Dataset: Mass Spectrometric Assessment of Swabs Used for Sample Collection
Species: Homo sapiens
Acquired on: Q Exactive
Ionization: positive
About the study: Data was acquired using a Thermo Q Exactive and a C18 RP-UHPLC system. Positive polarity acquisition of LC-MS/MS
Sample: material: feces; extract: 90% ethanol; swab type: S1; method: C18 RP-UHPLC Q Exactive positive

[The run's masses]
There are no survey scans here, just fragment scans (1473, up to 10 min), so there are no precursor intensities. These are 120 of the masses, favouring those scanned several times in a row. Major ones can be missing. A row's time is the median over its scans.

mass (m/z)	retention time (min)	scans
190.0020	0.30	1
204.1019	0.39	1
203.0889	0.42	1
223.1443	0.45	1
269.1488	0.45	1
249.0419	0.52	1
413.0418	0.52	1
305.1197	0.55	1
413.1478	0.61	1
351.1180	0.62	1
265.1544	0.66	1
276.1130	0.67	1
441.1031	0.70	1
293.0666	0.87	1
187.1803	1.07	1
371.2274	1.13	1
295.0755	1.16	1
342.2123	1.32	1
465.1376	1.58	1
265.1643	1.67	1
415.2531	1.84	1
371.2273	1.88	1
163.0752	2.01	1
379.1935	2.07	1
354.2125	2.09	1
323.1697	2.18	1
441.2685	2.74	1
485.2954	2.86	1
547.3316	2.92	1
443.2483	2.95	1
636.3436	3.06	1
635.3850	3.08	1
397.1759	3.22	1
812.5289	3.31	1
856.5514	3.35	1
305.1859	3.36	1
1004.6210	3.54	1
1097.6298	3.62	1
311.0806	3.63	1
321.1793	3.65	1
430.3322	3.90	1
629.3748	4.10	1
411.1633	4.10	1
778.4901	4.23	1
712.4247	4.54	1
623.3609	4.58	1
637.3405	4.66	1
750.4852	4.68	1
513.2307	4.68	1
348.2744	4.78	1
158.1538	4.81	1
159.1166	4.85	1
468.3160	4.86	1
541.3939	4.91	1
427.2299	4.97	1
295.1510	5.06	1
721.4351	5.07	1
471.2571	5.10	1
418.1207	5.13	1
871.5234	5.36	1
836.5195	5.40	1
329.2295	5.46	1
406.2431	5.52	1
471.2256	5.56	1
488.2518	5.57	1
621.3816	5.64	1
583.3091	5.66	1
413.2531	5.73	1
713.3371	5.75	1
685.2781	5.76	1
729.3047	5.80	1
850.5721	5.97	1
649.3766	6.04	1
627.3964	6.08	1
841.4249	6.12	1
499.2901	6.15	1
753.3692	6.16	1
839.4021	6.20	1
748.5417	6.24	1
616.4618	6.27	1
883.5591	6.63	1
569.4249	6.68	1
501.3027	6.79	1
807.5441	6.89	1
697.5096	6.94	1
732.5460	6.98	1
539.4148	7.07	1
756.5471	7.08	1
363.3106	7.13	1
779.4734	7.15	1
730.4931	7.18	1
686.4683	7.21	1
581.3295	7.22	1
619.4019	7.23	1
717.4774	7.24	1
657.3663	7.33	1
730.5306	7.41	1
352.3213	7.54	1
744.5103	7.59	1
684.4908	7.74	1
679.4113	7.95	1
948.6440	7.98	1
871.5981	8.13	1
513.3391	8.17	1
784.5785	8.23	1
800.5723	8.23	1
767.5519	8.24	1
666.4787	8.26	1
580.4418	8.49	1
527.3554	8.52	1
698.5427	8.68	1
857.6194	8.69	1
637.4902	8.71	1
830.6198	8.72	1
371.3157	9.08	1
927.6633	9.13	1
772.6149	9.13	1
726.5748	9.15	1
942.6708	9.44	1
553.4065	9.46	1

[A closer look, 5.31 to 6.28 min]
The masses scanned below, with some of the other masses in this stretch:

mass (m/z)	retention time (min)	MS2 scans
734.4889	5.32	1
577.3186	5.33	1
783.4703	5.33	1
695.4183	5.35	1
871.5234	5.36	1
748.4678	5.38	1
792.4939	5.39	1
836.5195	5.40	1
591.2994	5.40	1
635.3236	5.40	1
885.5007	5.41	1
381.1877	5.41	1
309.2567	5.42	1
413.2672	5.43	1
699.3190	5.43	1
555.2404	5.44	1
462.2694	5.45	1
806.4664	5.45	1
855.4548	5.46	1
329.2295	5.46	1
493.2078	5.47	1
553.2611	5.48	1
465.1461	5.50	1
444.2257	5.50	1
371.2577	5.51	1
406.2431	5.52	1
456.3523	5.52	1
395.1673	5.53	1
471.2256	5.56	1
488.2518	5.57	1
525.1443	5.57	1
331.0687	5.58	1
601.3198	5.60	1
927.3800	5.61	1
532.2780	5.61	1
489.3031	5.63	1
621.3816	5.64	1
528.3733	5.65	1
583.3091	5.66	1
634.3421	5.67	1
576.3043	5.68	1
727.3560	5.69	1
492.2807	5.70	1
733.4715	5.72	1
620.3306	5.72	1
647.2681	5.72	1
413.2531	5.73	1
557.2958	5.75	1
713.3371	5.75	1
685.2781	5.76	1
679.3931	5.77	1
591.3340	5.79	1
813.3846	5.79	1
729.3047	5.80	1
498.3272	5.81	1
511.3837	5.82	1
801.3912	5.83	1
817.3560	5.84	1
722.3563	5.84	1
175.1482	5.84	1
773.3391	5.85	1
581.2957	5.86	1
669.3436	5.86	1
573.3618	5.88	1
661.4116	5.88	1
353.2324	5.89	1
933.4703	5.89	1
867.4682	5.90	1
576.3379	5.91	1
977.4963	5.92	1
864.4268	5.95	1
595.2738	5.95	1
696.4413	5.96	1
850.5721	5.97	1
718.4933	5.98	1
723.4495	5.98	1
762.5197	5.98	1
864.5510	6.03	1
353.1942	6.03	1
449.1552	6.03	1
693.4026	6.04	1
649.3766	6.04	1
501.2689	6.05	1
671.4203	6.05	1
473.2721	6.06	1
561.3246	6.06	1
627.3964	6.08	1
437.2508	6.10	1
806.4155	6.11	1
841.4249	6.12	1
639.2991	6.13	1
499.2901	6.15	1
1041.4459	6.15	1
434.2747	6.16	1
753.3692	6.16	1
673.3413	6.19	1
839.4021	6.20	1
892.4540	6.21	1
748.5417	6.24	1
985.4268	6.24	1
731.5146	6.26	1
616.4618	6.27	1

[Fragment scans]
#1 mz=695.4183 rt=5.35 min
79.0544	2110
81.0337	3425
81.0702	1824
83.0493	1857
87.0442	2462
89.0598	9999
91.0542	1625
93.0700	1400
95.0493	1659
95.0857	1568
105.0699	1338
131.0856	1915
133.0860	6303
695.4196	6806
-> Tentatively CCCCCCCC(=O)OCCOCCOCCOCCOCCOCCOCCOCCOCCOCCOCCOCCO (C32H64O14, [M+Na]+). This ion alone may not settle the call. Estimated probability 0.65.
Peak formulas, by exact mass: 695.4196 = C32H64NaO14+ (precursor) | 131.0856 = C10H11+ | 105.0699 = C8H9+ | 95.0857 = C7H11+ | 95.0493 = C6H7O+ | 93.0700 = C7H9+ | 91.0542 = C7H7+ | 89.0598 = C4H9O2+ | 87.0442 = C4H7O2+ | 83.0493 = C5H7O+ | 81.0702 = C6H9+ | 81.0337 = C5H5O+ | 79.0544 = C6H7+

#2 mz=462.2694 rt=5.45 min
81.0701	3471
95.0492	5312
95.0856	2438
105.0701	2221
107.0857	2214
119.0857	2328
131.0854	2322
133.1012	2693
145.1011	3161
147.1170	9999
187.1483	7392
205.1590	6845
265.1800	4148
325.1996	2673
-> C22H40NO9+; most likely C22H36O9 as [M+NH4]+. No structure assigned. Estimated probability 0.96.
Peak formulas, by exact mass: 265.1800 = C16H25O3+ | 205.1590 = C14H21O+ | 187.1483 = C14H19+ | 147.1170 = C11H15+ | 145.1011 = C11H13+ | 131.0854 = C10H11+ | 119.0857 = C9H11+ | 107.0857 = C8H11+ | 105.0701 = C8H9+ | 95.0856 = C7H11+ | 95.0492 = C6H7O+ | 81.0701 = C6H9+

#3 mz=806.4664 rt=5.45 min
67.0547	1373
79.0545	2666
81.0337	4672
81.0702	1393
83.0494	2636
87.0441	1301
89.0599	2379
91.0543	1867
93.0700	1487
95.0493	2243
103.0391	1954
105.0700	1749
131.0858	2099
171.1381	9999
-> Low-mass fragments fit 171.1381 C10H19O2+, 131.0858 C10H11+, 105.0700 C8H9+, 103.0391 C4H7O3+, 95.0493 C6H7O+, 93.0700 C7H9+, 91.0543 C7H7+, 89.0599 C4H9O2+, 87.0441 C4H7O2+, 83.0494 C5H7O+, 81.0702 C6H9+, 81.0337 C5H5O+, 79.0545 C6H7+, 67.0547 C5H7+. Possible markers: 91.0543 (benzyl or tropylium), 89.0599 (polyethylene glycol unit).

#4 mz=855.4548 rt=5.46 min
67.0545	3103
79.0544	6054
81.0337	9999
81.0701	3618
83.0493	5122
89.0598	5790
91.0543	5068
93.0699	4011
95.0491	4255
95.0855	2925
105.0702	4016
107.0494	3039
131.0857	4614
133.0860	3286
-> Low-mass fragments fit 131.0857 C10H11+, 107.0494 C7H7O+, 105.0702 C8H9+, 95.0855 C7H11+, 95.0491 C6H7O+, 93.0699 C7H9+, 91.0543 C7H7+, 89.0598 C4H9O2+, 83.0493 C5H7O+, 81.0701 C6H9+, 81.0337 C5H5O+, 79.0544 C6H7+, 67.0545 C5H7+. Possible markers: 91.0543 (benzyl or tropylium), 89.0598 (polyethylene glycol unit).

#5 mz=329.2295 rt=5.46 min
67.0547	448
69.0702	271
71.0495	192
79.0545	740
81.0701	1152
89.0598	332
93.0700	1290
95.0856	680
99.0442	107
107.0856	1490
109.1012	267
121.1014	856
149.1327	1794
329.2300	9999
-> C16H34NaO5+; most likely C16H34O5 as [M+Na]+. No structure assigned. This ion alone may not settle the call. Estimated probability 0.92.
Peak formulas, by exact mass: 329.2300 = C16H34NaO5+ (precursor) | 149.1327 = C11H17+ | 121.1014 = C9H13+ | 109.1012 = C8H13+ | 107.0856 = C8H11+ | 99.0442 = C5H7O2+ | 95.0856 = C7H11+ | 93.0700 = C7H9+ | 89.0598 = C4H9O2+ | 81.0701 = C6H9+ | 79.0545 = C6H7+ | 71.0495 = C4H7O+ | 69.0702 = C5H9+ | 67.0547 = C5H7+

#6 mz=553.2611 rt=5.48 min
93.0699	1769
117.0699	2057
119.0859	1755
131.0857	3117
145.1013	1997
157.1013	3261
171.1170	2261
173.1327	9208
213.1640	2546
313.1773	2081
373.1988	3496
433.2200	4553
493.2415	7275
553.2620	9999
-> C26H42NaO11+; most likely C26H42O11 as [M+Na]+. No structure assigned. Estimated probability 0.93.
Peak formulas, by exact mass: 553.2620 = C26H42NaO11+ (precursor) | 493.2415 = C24H38NaO9+ (C2H4O2 lost) | 433.2200 = C22H34NaO7+ | 373.1988 = C20H30NaO5+ | 313.1773 = C18H26NaO3+ | 213.1640 = C16H21+ | 173.1327 = C13H17+ | 171.1170 = C13H15+ | 157.1013 = C12H13+ | 145.1013 = C11H13+ | 131.0857 = C10H11+ | 119.0859 = C9H11+ | 117.0699 = C9H9+ | 93.0699 = C7H9+

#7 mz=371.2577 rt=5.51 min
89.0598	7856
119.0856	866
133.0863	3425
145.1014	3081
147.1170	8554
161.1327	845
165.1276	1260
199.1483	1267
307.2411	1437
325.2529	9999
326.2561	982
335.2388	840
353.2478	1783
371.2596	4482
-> Ion formula C24H35O3+; adduct and structure open. Estimated probability 1.00.
Peak formulas, by exact mass: 371.2596 = C24H35O3+ (precursor) | 353.2478 = C24H33O2+ (H2O lost) | 325.2529 = C23H33O+ (CH2O2 lost) | 307.2411 = C23H31+ (CH2O2 + H2O lost) | 199.1483 = C15H19+ | 165.1276 = C11H17O+ | 161.1327 = C12H17+ | 147.1170 = C11H15+ | 145.1014 = C11H13+ | 119.0856 = C9H11+
Possible structures for C24H36O4 [M+H-H2O]+ (probability): 3,12-Diketocholanic acid, CC(CCC(=O)O)C1CCC2C3CCC4CC(=O)CCC4(C)C3CC(=O)C12C (0.26) | other (0.74)

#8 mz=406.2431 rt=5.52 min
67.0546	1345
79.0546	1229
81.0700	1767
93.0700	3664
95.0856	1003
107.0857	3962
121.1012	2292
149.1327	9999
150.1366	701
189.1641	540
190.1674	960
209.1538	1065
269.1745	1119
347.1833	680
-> C19H36NO8+; most likely C19H32O8 as [M+NH4]+. No structure assigned. Estimated probability 0.99.
Peak formulas, by exact mass: 269.1745 = C15H25O4+ | 209.1538 = C13H21O2+ | 189.1641 = C14H21+ | 149.1327 = C11H17+ | 121.1012 = C9H13+ | 107.0857 = C8H11+ | 95.0856 = C7H11+ | 93.0700 = C7H9+ | 81.0700 = C6H9+ | 79.0546 = C6H7+ | 67.0546 = C5H7+

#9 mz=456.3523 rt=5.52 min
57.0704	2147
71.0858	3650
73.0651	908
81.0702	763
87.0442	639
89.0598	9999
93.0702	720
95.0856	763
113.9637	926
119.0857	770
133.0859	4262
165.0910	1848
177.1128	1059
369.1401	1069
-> C22H50NO8+; most likely C22H46O8 as [M+NH4]+. No structure assigned. Estimated probability 1.00.
Peak formulas, by exact mass: 165.0910 = C10H13O2+ | 119.0857 = C9H11+ | 95.0856 = C7H11+ | 93.0702 = C7H9+ | 89.0598 = C4H9O2+ | 87.0442 = C4H7O2+ | 81.0702 = C6H9+ | 73.0651 = C4H9O+ | 71.0858 = C5H11+ | 57.0704 = C4H9+
Possible structures for C22H46O8 [M+NH4]+ (probability): CCCCCCCCOCCOCCOCCOCCOCCOCCOCCO (0.37) | CCCCC(CC)COCCOCCOCCOCCOCCOCCOCCO (0.04) | other (0.59)

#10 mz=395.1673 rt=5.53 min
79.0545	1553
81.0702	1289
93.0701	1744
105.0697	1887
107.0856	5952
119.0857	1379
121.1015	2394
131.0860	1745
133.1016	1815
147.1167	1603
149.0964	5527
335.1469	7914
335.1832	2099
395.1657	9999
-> C18H28NaO8+; most likely C18H28O8 as [M+Na]+. No structure assigned. Estimated probability 0.99.
Peak formulas, by exact mass: 395.1657 = C18H28NaO8+ (precursor) | 335.1469 = C16H24NaO6+ (C2H4O2 lost) | 149.0964 = C10H13O+ | 147.1167 = C11H15+ | 131.0860 = C10H11+ | 121.1015 = C9H13+ | 119.0857 = C9H11+ | 107.0856 = C8H11+ | 105.0697 = C8H9+ | 93.0701 = C7H9+ | 81.0702 = C6H9+ | 79.0545 = C6H7+

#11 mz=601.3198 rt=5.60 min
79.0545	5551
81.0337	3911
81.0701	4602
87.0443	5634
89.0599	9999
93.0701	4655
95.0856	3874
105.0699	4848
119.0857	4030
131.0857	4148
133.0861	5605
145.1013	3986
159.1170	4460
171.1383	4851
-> Ion formula probably C30H49O12+. A better scan would help confirm this. Estimated probability 0.84.
Peak formulas, by exact mass: 171.1383 = C10H19O2+ | 159.1170 = C12H15+ | 145.1013 = C11H13+ | 131.0857 = C10H11+ | 119.0857 = C9H11+ | 105.0699 = C8H9+ | 95.0856 = C7H11+ | 93.0701 = C7H9+ | 89.0599 = C4H9O2+ | 87.0443 = C4H7O2+ | 81.0701 = C6H9+ | 81.0337 = C5H5O+ | 79.0545 = C6H7+

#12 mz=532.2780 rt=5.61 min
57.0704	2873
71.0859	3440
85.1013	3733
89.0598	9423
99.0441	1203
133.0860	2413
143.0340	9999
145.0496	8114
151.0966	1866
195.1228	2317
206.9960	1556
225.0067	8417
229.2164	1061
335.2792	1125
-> C22H46NO11S+; most likely C22H42O11S as [M+NH4]+. No structure assigned. Estimated probability 0.95.
Peak formulas, by exact mass: 335.2792 = C18H39O5+ | 229.2164 = C14H29O2+ | 225.0067 = C6H9O7S+ | 206.9960 = C6H7O6S+ | 195.1228 = C8H19O5+ | 151.0966 = C6H15O4+ | 145.0496 = C6H9O4+ | 143.0340 = C6H7O4+ | 99.0441 = C5H7O2+ | 89.0598 = C4H9O2+ | 85.1013 = C6H13+ | 71.0859 = C5H11+ | 57.0704 = C4H9+

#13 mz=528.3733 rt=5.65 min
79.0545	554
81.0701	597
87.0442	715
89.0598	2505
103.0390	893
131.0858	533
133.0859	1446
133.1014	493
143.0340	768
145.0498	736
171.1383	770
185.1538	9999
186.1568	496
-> Tentative formulas, best first: C25H54NO10+, score 0.54. If right, neutral C25H50O10, [M+NH4]+. Under C25H54NO10+: assigned ions: 185.1538 C11H21O2+, 171.1383 C10H19O2+, 145.0498 C6H9O4+, 143.0340 C6H7O4+, 131.0858 C10H11+, 103.0390 C4H7O3+, 89.0598 C4H9O2+, 87.0442 C4H7O2+, 81.0701 C6H9+, 79.0545 C6H7+.

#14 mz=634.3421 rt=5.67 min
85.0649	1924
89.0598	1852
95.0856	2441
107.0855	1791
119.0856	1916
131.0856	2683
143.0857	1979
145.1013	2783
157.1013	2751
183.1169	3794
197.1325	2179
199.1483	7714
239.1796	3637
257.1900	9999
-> C30H52NO13+; most likely C30H48O13 as [M+NH4]+. No structure assigned. Estimated probability 0.98.
Peak formulas, by exact mass: 257.1900 = C18H25O+ | 239.1796 = C18H23+ | 199.1483 = C15H19+ | 197.1325 = C15H17+ | 183.1169 = C14H15+ | 157.1013 = C12H13+ | 145.1013 = C11H13+ | 143.0857 = C11H11+ | 131.0856 = C10H11+ | 119.0856 = C9H11+ | 107.0855 = C8H11+ | 95.0856 = C7H11+ | 89.0598 = C4H9O2+ | 85.0649 = C5H9O+

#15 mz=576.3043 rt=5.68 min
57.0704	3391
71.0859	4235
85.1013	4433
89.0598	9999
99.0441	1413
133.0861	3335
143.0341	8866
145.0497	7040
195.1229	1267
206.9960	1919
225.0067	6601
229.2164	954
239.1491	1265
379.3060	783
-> C24H50NO12S+; most likely C24H46O12S as [M+NH4]+. No structure assigned. Estimated probability 0.94.
Peak formulas, by exact mass: 379.3060 = C20H43O6+ | 239.1491 = C10H23O6+ | 229.2164 = C14H29O2+ | 225.0067 = C6H9O7S+ | 206.9960 = C6H7O6S+ | 195.1229 = C8H19O5+ | 145.0497 = C6H9O4+ | 143.0341 = C6H7O4+ | 99.0441 = C5H7O2+ | 89.0598 = C4H9O2+ | 85.1013 = C6H13+ | 71.0859 = C5H11+ | 57.0704 = C4H9+

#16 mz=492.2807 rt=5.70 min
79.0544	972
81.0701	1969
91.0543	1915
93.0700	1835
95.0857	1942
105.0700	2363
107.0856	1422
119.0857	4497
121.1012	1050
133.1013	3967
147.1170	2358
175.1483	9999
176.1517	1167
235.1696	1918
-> C23H42NO10+; most likely C23H38O10 as [M+NH4]+. No structure assigned. Estimated probability 0.97.
Peak formulas, by exact mass: 235.1696 = C15H23O2+ | 175.1483 = C13H19+ | 147.1170 = C11H15+ | 121.1012 = C9H13+ | 119.0857 = C9H11+ | 107.0856 = C8H11+ | 105.0700 = C8H9+ | 95.0857 = C7H11+ | 93.0700 = C7H9+ | 91.0543 = C7H7+ | 81.0701 = C6H9+ | 79.0544 = C6H7+

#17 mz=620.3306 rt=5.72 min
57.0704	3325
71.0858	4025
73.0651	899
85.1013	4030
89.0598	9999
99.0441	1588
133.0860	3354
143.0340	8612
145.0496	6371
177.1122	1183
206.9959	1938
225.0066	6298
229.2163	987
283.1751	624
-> C26H54NO13S+; most likely C26H50O13S as [M+NH4]+. No structure assigned. Estimated probability 0.96.
Peak formulas, by exact mass: 283.1751 = C12H27O7+ | 229.2163 = C14H29O2+ | 225.0066 = C6H9O7S+ | 206.9959 = C6H7O6S+ | 145.0496 = C6H9O4+ | 143.0340 = C6H7O4+ | 99.0441 = C5H7O2+ | 89.0598 = C4H9O2+ | 85.1013 = C6H13+ | 73.0651 = C4H9O+ | 71.0858 = C5H11+ | 57.0704 = C4H9+
Possible structures for C26H50O13S [M+NH4]+ (probability): CCCCCCCCCCOCCOCCOCCOCCOCCOCCOC(=O)C(CC(=O)O)S(=O)(=O)O (in silico) (0.06) | CCCCCCCCCCOCCOCCOCCOCCOCCOCCOC(=O)CC(C(=O)O)S(=O)(=O)O (in silico) (0.05) | other (0.89)

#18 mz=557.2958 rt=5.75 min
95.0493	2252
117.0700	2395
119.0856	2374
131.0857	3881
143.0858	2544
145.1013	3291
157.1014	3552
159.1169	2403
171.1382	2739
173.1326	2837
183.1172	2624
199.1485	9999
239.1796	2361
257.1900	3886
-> C28H45O11+; most likely C28H44O11 as [M+H]+. No structure assigned. Estimated probability 0.97.
Peak formulas, by exact mass: 257.1900 = C18H25O+ | 239.1796 = C18H23+ | 199.1485 = C15H19+ | 183.1172 = C14H15+ | 173.1326 = C13H17+ | 171.1382 = C10H19O2+ | 159.1169 = C12H15+ | 157.1014 = C12H13+ | 145.1013 = C11H13+ | 143.0858 = C11H11+ | 131.0857 = C10H11+ | 119.0856 = C9H11+ | 117.0700 = C9H9+ | 95.0493 = C6H7O+

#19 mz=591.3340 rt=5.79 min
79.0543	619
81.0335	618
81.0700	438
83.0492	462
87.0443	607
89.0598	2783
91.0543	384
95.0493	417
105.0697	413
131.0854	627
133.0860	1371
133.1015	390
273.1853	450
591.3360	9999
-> C27H52NaO12+; most likely C27H52O12 as [M+Na]+. No structure assigned. This ion alone may not settle the call. Estimated probability 0.92.
Peak formulas, by exact mass: 591.3360 = C27H52NaO12+ (precursor) | 273.1853 = C18H25O2+ | 131.0854 = C10H11+ | 105.0697 = C8H9+ | 95.0493 = C6H7O+ | 91.0543 = C7H7+ | 89.0598 = C4H9O2+ | 87.0443 = C4H7O2+ | 83.0492 = C5H7O+ | 81.0700 = C6H9+ | 81.0335 = C5H5O+ | 79.0543 = C6H7+

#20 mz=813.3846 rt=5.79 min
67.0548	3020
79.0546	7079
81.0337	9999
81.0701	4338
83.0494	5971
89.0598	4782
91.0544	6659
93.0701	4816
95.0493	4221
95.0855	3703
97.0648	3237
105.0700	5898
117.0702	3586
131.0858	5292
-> Low-mass fragments fit 131.0858 C10H11+, 117.0702 C9H9+, 105.0700 C8H9+, 97.0648 C6H9O+, 95.0855 C7H11+, 95.0493 C6H7O+, 93.0701 C7H9+, 91.0544 C7H7+, 89.0598 C4H9O2+, 83.0494 C5H7O+, 81.0701 C6H9+, 81.0337 C5H5O+, 79.0546 C6H7+, 67.0548 C5H7+. Possible markers: 91.0544 (benzyl or tropylium), 89.0598 (polyethylene glycol unit).

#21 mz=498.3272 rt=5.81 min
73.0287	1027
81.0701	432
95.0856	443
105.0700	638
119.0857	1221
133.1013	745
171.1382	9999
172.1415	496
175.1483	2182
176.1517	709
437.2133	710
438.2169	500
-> C23H48NO10+; most likely C23H44O10 as [M+NH4]+. No structure assigned. Estimated probability 0.99.
Peak formulas, by exact mass: 175.1483 = C13H19+ | 171.1382 = C10H19O2+ | 119.0857 = C9H11+ | 105.0700 = C8H9+ | 95.0856 = C7H11+ | 81.0701 = C6H9+ | 73.0287 = C3H5O2+
Possible structures for C23H44O10 [M+NH4]+ (probability): CCCCCCCC(=O)OCCOCCOCCOCCOCCOCCOCC(=O)OC (0.18) | CCCCCCCC(=O)OCCOCCOCCOCCOCCOCCOCCC(=O)O (0.11) | CCCCC(CC)C(=O)OCCOCCOCCOCCOCCOCCOCCC(=O)O (0.10) | other (0.61)

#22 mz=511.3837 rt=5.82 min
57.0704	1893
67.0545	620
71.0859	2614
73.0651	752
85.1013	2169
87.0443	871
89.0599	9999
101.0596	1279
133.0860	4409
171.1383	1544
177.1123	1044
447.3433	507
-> C26H55O9+; most likely C26H54O9 as [M+H]+. No structure assigned. Estimated probability 0.91.
Peak formulas, by exact mass: 171.1383 = C10H19O2+ | 101.0596 = C5H9O2+ | 89.0599 = C4H9O2+ | 87.0443 = C4H7O2+ | 85.1013 = C6H13+ | 73.0651 = C4H9O+ | 71.0859 = C5H11+ | 67.0545 = C5H7+ | 57.0704 = C4H9+
Possible structures for C26H54O9 [M+H]+ (probability): CCCCCCCCCCOCCOCCOCCOCCOCCOCCOCCOCCO (0.43) | other (0.57)

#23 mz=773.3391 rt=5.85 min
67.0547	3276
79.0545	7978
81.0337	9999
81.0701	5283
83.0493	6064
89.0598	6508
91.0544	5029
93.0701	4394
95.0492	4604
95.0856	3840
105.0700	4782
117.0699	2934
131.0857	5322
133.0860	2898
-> Low-mass fragments fit 131.0857 C10H11+, 117.0699 C9H9+, 105.0700 C8H9+, 95.0856 C7H11+, 95.0492 C6H7O+, 93.0701 C7H9+, 91.0544 C7H7+, 89.0598 C4H9O2+, 83.0493 C5H7O+, 81.0701 C6H9+, 81.0337 C5H5O+, 79.0545 C6H7+, 67.0547 C5H7+. Possible markers: 91.0544 (benzyl or tropylium), 89.0598 (polyethylene glycol unit).

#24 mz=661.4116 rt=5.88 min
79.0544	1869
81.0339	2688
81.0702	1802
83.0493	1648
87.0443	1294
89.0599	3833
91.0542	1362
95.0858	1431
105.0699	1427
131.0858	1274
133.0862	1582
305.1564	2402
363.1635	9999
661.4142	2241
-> Low-mass fragments fit 131.0858 C10H11+, 105.0699 C8H9+, 95.0858 C7H11+, 91.0542 C7H7+, 89.0599 C4H9O2+, 87.0443 C4H7O2+, 83.0493 C5H7O+, 81.0702 C6H9+, 81.0339 C5H5O+, 79.0544 C6H7+. Possible markers: 89.0599 (polyethylene glycol unit).

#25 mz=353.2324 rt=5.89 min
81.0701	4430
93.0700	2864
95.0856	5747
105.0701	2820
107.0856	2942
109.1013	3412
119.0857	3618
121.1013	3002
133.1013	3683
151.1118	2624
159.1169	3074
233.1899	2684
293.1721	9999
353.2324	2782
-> C20H33O5+; most likely C20H32O5 as [M+H]+. No structure assigned. Estimated probability 0.92.
Peak formulas, by exact mass: 353.2324 = C20H33O5+ (precursor) | 233.1899 = C16H25O+ | 159.1169 = C12H15+ | 151.1118 = C10H15O+ | 121.1013 = C9H13+ | 119.0857 = C9H11+ | 109.1013 = C8H13+ | 107.0856 = C8H11+ | 105.0701 = C8H9+ | 95.0856 = C7H11+ | 93.0700 = C7H9+ | 81.0701 = C6H9+

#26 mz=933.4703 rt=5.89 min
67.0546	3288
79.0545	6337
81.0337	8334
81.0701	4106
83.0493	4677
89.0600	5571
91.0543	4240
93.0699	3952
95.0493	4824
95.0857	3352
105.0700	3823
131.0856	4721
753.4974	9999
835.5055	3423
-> Low-mass fragments fit 131.0856 C10H11+, 105.0700 C8H9+, 95.0857 C7H11+, 95.0493 C6H7O+, 93.0699 C7H9+, 91.0543 C7H7+, 89.0600 C4H9O2+, 83.0493 C5H7O+, 81.0701 C6H9+, 81.0337 C5H5O+, 79.0545 C6H7+, 67.0546 C5H7+. Possible markers: 91.0543 (benzyl or tropylium), 89.0600 (polyethylene glycol unit).

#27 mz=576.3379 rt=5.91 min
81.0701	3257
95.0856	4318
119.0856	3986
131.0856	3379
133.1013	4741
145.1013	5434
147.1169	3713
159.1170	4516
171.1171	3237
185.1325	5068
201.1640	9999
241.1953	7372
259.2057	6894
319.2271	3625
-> C28H50NO11+; most likely C28H46O11 as [M+NH4]+. No structure assigned. Estimated probability 0.81.
Peak formulas, by exact mass: 319.2271 = C20H31O3+ | 259.2057 = C18H27O+ | 241.1953 = C18H25+ | 201.1640 = C15H21+ | 185.1325 = C14H17+ | 171.1171 = C13H15+ | 159.1170 = C12H15+ | 147.1169 = C11H15+ | 145.1013 = C11H13+ | 131.0856 = C10H11+ | 119.0856 = C9H11+ | 95.0856 = C7H11+ | 81.0701 = C6H9+

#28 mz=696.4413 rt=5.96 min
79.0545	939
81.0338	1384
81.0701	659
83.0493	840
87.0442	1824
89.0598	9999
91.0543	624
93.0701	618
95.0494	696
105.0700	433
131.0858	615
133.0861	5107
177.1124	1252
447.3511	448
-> Low-mass fragments fit 131.0858 C10H11+, 95.0494 C6H7O+, 93.0701 C7H9+, 91.0543 C7H7+, 89.0598 C4H9O2+, 87.0442 C4H7O2+, 83.0493 C5H7O+, 81.0701 C6H9+, 81.0338 C5H5O+, 79.0545 C6H7+. Possible markers: 89.0598 (polyethylene glycol unit).

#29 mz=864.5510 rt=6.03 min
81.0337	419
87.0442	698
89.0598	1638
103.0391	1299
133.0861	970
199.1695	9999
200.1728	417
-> Low-mass fragments fit 103.0391 C4H7O3+, 89.0598 C4H9O2+, 87.0442 C4H7O2+. Possible markers: 89.0598 (polyethylene glycol unit).

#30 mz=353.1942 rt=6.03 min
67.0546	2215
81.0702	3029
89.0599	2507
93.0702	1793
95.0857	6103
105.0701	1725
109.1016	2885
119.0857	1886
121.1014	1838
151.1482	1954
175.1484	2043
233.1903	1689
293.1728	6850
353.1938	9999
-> C17H30NaO6+; most likely C17H30O6 as [M+Na]+. No structure assigned. Estimated probability 0.94.
Peak formulas, by exact mass: 353.1938 = C17H30NaO6+ (precursor) | 293.1728 = C15H26NaO4+ (C2H4O2 lost) | 233.1903 = C16H25O+ | 175.1484 = C13H19+ | 151.1482 = C11H19+ | 121.1014 = C9H13+ | 119.0857 = C9H11+ | 109.1016 = C8H13+ | 105.0701 = C8H9+ | 95.0857 = C7H11+ | 93.0702 = C7H9+ | 89.0599 = C4H9O2+ | 81.0702 = C6H9+ | 67.0546 = C5H7+

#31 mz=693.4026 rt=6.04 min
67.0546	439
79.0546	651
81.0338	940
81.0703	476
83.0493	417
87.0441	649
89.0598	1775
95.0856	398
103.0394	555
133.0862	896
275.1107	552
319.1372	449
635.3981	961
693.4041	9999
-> Tentatively CCCCCCCCCC(=O)OCCOCCOCCOCCOCCOCCOCCOCCOCCOCCOCC(=O)O (C32H62O14, [M+Na]+). Estimated probability 0.57.
Peak formulas, by exact mass: 693.4041 = C32H62NaO14+ (precursor) | 635.3981 = C30H60NaO12+ (C2H2O2 lost) | 319.1372 = C12H24NaO8+ | 275.1107 = C10H20NaO7+ | 103.0394 = C4H7O3+ | 95.0856 = C7H11+ | 89.0598 = C4H9O2+ | 87.0441 = C4H7O2+ | 83.0493 = C5H7O+ | 81.0703 = C6H9+ | 81.0338 = C5H5O+ | 79.0546 = C6H7+ | 67.0546 = C5H7+
Possible structures for C32H62O14 [M+Na]+ (probability): CCCCCCCCCC(=O)OCCOCCOCCOCCOCCOCCOCCOCCOCCOCCOCC(=O)O (0.57) | other (0.43)

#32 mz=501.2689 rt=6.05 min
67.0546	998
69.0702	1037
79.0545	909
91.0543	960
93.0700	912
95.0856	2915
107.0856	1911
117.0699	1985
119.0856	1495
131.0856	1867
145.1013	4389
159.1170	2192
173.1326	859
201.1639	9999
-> Ion formula probably C25H41O10+. Estimated probability 0.88.
Peak formulas, by exact mass: 201.1639 = C15H21+ | 173.1326 = C13H17+ | 159.1170 = C12H15+ | 145.1013 = C11H13+ | 131.0856 = C10H11+ | 119.0856 = C9H11+ | 117.0699 = C9H9+ | 107.0856 = C8H11+ | 95.0856 = C7H11+ | 93.0700 = C7H9+ | 91.0543 = C7H7+ | 79.0545 = C6H7+ | 69.0702 = C5H9+ | 67.0546 = C5H7+

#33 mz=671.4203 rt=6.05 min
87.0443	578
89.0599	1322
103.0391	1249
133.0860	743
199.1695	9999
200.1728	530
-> Appears at about the same time as scan 31, and together they fit one molecule, C32H62O14, as [M+Na]+ there and [M+H]+ here. So this ion is probably C32H63O14+.
Peak formulas, by exact mass: 199.1695 = C12H23O2+ | 103.0391 = C4H7O3+ | 89.0599 = C4H9O2+ | 87.0443 = C4H7O2+

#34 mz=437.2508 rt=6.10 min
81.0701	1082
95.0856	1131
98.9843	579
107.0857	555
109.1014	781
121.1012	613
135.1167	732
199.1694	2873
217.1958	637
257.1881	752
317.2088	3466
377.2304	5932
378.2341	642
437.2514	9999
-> C22H38NaO7+; most likely C22H38O7 as [M+Na]+. No structure assigned. Estimated probability 0.96.
Peak formulas, by exact mass: 437.2514 = C22H38NaO7+ (precursor) | 377.2304 = C20H34NaO5+ (C2H4O2 lost) | 317.2088 = C18H30NaO3+ | 257.1881 = C16H26NaO+ | 217.1958 = C16H25+ | 199.1694 = C12H23O2+ | 135.1167 = C10H15+ | 121.1012 = C9H13+ | 109.1014 = C8H13+ | 107.0857 = C8H11+ | 95.0856 = C7H11+ | 81.0701 = C6H9+

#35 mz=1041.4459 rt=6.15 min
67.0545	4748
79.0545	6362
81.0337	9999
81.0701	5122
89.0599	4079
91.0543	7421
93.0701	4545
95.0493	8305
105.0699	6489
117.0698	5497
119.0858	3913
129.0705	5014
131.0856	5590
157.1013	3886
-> Low-mass fragments fit 157.1013 C12H13+, 131.0856 C10H11+, 129.0705 C10H9+, 119.0858 C9H11+, 117.0698 C9H9+, 105.0699 C8H9+, 95.0493 C6H7O+, 93.0701 C7H9+, 91.0543 C7H7+, 89.0599 C4H9O2+, 81.0701 C6H9+, 81.0337 C5H5O+, 79.0545 C6H7+, 67.0545 C5H7+. Possible markers: 91.0543 (benzyl or tropylium), 89.0599 (polyethylene glycol unit).

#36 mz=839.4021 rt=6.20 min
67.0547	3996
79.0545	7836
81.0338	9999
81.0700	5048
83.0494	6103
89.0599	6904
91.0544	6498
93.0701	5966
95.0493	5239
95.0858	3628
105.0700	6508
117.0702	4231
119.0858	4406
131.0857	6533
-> Low-mass fragments fit 131.0857 C10H11+, 119.0858 C9H11+, 117.0702 C9H9+, 105.0700 C8H9+, 95.0858 C7H11+, 95.0493 C6H7O+, 93.0701 C7H9+, 91.0544 C7H7+, 89.0599 C4H9O2+, 83.0494 C5H7O+, 81.0700 C6H9+, 81.0338 C5H5O+, 79.0545 C6H7+, 67.0547 C5H7+. Possible markers: 91.0544 (benzyl or tropylium), 89.0599 (polyethylene glycol unit). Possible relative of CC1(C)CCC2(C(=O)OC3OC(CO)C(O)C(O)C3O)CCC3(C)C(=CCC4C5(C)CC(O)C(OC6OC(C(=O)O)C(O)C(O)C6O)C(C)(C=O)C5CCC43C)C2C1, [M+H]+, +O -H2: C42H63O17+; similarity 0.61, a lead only.

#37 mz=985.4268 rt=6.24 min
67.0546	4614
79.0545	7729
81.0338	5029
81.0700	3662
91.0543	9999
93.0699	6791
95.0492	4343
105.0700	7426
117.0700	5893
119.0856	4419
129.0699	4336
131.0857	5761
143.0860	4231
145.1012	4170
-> Low-mass fragments fit 145.1012 C11H13+, 143.0860 C11H11+, 131.0857 C10H11+, 129.0699 C10H9+, 119.0856 C9H11+, 117.0700 C9H9+, 105.0700 C8H9+, 95.0492 C6H7O+, 93.0699 C7H9+, 91.0543 C7H7+, 81.0700 C6H9+, 81.0338 C5H5O+, 79.0545 C6H7+, 67.0546 C5H7+. Possible markers: 91.0543 (benzyl or tropylium).

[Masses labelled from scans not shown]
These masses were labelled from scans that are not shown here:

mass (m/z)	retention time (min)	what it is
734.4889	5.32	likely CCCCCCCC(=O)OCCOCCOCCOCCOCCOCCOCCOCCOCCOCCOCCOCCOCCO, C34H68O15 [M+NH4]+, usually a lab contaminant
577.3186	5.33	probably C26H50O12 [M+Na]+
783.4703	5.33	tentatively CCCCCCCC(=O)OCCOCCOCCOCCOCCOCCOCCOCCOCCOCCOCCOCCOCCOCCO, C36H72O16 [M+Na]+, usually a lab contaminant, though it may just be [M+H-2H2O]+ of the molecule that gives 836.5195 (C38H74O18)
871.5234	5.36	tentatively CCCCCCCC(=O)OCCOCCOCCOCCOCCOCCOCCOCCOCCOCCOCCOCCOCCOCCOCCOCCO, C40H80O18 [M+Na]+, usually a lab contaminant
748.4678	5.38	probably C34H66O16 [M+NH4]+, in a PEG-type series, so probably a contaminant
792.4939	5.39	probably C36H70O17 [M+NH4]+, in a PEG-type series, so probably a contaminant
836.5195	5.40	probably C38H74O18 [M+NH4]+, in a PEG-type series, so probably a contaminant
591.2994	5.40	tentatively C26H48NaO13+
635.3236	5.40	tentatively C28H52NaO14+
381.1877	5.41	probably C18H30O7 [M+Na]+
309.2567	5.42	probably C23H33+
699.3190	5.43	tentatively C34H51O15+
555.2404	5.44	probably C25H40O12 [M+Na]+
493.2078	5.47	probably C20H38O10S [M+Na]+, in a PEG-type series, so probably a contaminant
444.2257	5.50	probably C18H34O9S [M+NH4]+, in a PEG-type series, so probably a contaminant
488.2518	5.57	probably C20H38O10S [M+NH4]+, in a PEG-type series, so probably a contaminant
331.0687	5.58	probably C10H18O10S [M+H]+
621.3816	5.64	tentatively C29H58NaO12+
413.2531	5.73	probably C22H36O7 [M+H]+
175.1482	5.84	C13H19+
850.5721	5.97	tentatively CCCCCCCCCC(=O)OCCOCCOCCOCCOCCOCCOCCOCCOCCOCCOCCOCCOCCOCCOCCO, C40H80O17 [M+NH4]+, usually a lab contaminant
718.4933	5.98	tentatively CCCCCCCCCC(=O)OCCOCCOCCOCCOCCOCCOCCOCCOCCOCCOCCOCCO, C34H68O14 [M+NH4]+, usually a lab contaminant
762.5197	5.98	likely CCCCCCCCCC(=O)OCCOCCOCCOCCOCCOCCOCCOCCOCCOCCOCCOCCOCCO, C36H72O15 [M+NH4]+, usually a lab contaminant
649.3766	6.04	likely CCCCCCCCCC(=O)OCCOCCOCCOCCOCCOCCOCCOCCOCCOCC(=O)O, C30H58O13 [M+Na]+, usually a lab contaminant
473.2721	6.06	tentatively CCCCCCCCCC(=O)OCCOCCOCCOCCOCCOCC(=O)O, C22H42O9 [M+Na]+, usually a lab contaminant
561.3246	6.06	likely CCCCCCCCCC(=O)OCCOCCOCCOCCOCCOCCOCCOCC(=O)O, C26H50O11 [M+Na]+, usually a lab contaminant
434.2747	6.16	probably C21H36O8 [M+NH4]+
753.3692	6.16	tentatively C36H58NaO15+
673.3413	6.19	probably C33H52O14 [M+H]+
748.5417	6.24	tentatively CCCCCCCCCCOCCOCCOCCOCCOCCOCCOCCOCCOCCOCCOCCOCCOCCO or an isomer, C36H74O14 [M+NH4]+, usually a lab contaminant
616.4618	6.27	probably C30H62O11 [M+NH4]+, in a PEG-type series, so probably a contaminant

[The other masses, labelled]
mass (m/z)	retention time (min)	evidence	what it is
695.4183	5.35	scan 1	tentatively CCCCCCCC(=O)OCCOCCOCCOCCOCCOCCOCCOCCOCCOCCOCCOCCO, C32H64O14 [M+Na]+, usually a lab contaminant
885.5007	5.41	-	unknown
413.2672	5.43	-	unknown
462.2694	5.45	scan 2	probably C22H36O9 [M+NH4]+
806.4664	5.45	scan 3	unknown
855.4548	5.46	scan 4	unknown
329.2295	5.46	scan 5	probably C16H34O5 [M+Na]+
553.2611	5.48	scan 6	probably C26H42O11 [M+Na]+
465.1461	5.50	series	probably an ethoxylated polymer, one of a series 44.026 Da apart in neutral mass
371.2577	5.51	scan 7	C24H35O3+
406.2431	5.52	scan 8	probably C19H32O8 [M+NH4]+
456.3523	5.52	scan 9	probably C22H46O8 [M+NH4]+
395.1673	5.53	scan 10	probably C18H28O8 [M+Na]+
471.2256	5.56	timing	probably [M+H]+ of the molecule that gives 488.2518 (C20H38O10S), in a PEG-type series, so probably a contaminant
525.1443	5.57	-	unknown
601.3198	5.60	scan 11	tentatively C30H49O12+
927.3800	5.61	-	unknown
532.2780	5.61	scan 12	probably C22H42O11S [M+NH4]+, in a PEG-type series, so probably a contaminant
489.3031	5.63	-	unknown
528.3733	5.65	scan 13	unknown
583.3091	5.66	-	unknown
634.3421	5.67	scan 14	probably C30H48O13 [M+NH4]+
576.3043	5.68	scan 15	probably C24H46O12S [M+NH4]+, in a PEG-type series, so probably a contaminant
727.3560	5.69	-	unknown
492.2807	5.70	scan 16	probably C23H38O10 [M+NH4]+
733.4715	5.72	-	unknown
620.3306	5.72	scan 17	probably C26H50O13S [M+NH4]+, in a PEG-type series, so probably a contaminant
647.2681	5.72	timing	probably [M+2Na-H]+ of the molecule that gives 620.3306 (C26H50O13S), in a PEG-type series, so probably a contaminant
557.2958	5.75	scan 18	probably C28H44O11 [M+H]+
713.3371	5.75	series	probably an ethoxylated polymer, one of a series 44.026 Da apart in neutral mass
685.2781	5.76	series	probably an ethoxylated polymer, one of a series 44.026 Da apart in neutral mass
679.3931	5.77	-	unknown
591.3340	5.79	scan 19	probably C27H52O12 [M+Na]+
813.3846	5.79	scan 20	unknown
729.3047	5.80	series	probably an ethoxylated polymer, one of a series 44.026 Da apart in neutral mass
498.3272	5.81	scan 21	probably C23H44O10 [M+NH4]+
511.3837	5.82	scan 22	probably C26H54O9 [M+H]+, in a PEG-type series, so probably a contaminant
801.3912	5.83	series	probably an ethoxylated polymer, one of a series 44.026 Da apart in neutral mass
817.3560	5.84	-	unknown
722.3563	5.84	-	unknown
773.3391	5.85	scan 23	unknown
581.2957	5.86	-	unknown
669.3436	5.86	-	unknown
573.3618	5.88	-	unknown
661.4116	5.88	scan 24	unknown
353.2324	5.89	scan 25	probably C20H32O5 [M+H]+
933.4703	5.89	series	probably an ethoxylated polymer, one of a series 44.026 Da apart in neutral mass
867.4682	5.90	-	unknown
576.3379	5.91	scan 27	probably C28H46O11 [M+NH4]+
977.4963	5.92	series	probably an ethoxylated polymer, one of a series 44.026 Da apart in neutral mass
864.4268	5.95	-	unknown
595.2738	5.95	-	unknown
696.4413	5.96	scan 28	unknown
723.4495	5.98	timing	probably [M+Na]+ of the molecule that gives 718.4933 (C34H68O14), usually a lab contaminant
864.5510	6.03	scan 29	unknown
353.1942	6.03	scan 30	probably C17H30O6 [M+Na]+
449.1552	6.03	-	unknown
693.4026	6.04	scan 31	tentatively CCCCCCCCCC(=O)OCCOCCOCCOCCOCCOCCOCCOCCOCCOCCOCC(=O)O, C32H62O14 [M+Na]+, usually a lab contaminant
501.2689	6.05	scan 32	tentatively C25H41O10+
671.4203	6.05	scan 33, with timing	probably [M+H]+ of the molecule that gives 693.4026 (C32H62O14), usually a lab contaminant
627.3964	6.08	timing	probably [M+H]+ of the molecule that gives 649.3766 (C30H58O13), usually a lab contaminant
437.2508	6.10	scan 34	probably C22H38O7 [M+Na]+
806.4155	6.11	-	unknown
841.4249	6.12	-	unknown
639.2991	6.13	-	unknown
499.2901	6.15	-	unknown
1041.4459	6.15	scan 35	unknown
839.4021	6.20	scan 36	unknown
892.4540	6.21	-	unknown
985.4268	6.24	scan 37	unknown
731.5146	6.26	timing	probably [M+H]+ of the molecule that gives 748.5417 (C36H74O14), usually a lab contaminant

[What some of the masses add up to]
- At 5.57 min, 2 masses probably come from one molecule, C20H38O10S, in a PEG-type series, so probably a contaminant: 488.2518 [M+NH4]+ and 471.2256 [M+H]+.
- At 5.72 min, 2 masses probably come from one molecule, C26H50O13S, in a PEG-type series, so probably a contaminant: 620.3306 [M+NH4]+ and 647.2681 [M+2Na-H]+.
- At 5.98 min, 2 masses probably come from one molecule, tentatively CCCCCCCCCC(=O)OCCOCCOCCOCCOCCOCCOCCOCCOCCOCCOCCOCCO (C34H68O14), usually a lab contaminant: 718.4933 [M+NH4]+ and 723.4495 [M+Na]+.
- At 6.04 min, 2 masses probably come from one molecule, tentatively CCCCCCCCCC(=O)OCCOCCOCCOCCOCCOCCOCCOCCOCCOCCOCC(=O)O (C32H62O14), usually a lab contaminant: 693.4026 [M+Na]+ and 671.4203 [M+H]+.
- At 6.04 min, 2 masses probably come from one molecule, likely CCCCCCCCCC(=O)OCCOCCOCCOCCOCCOCCOCCOCCOCCOCC(=O)O (C30H58O13), usually a lab contaminant: 649.3766 [M+Na]+ and 627.3964 [M+H]+.
- At 6.24 min, 2 masses probably come from one molecule, tentatively CCCCCCCCCCOCCOCCOCCOCCOCCOCCOCCOCCOCCOCCOCCOCCOCCO or an isomer (C36H74O14), usually a lab contaminant: 748.5417 [M+NH4]+ and 731.5146 [M+H]+.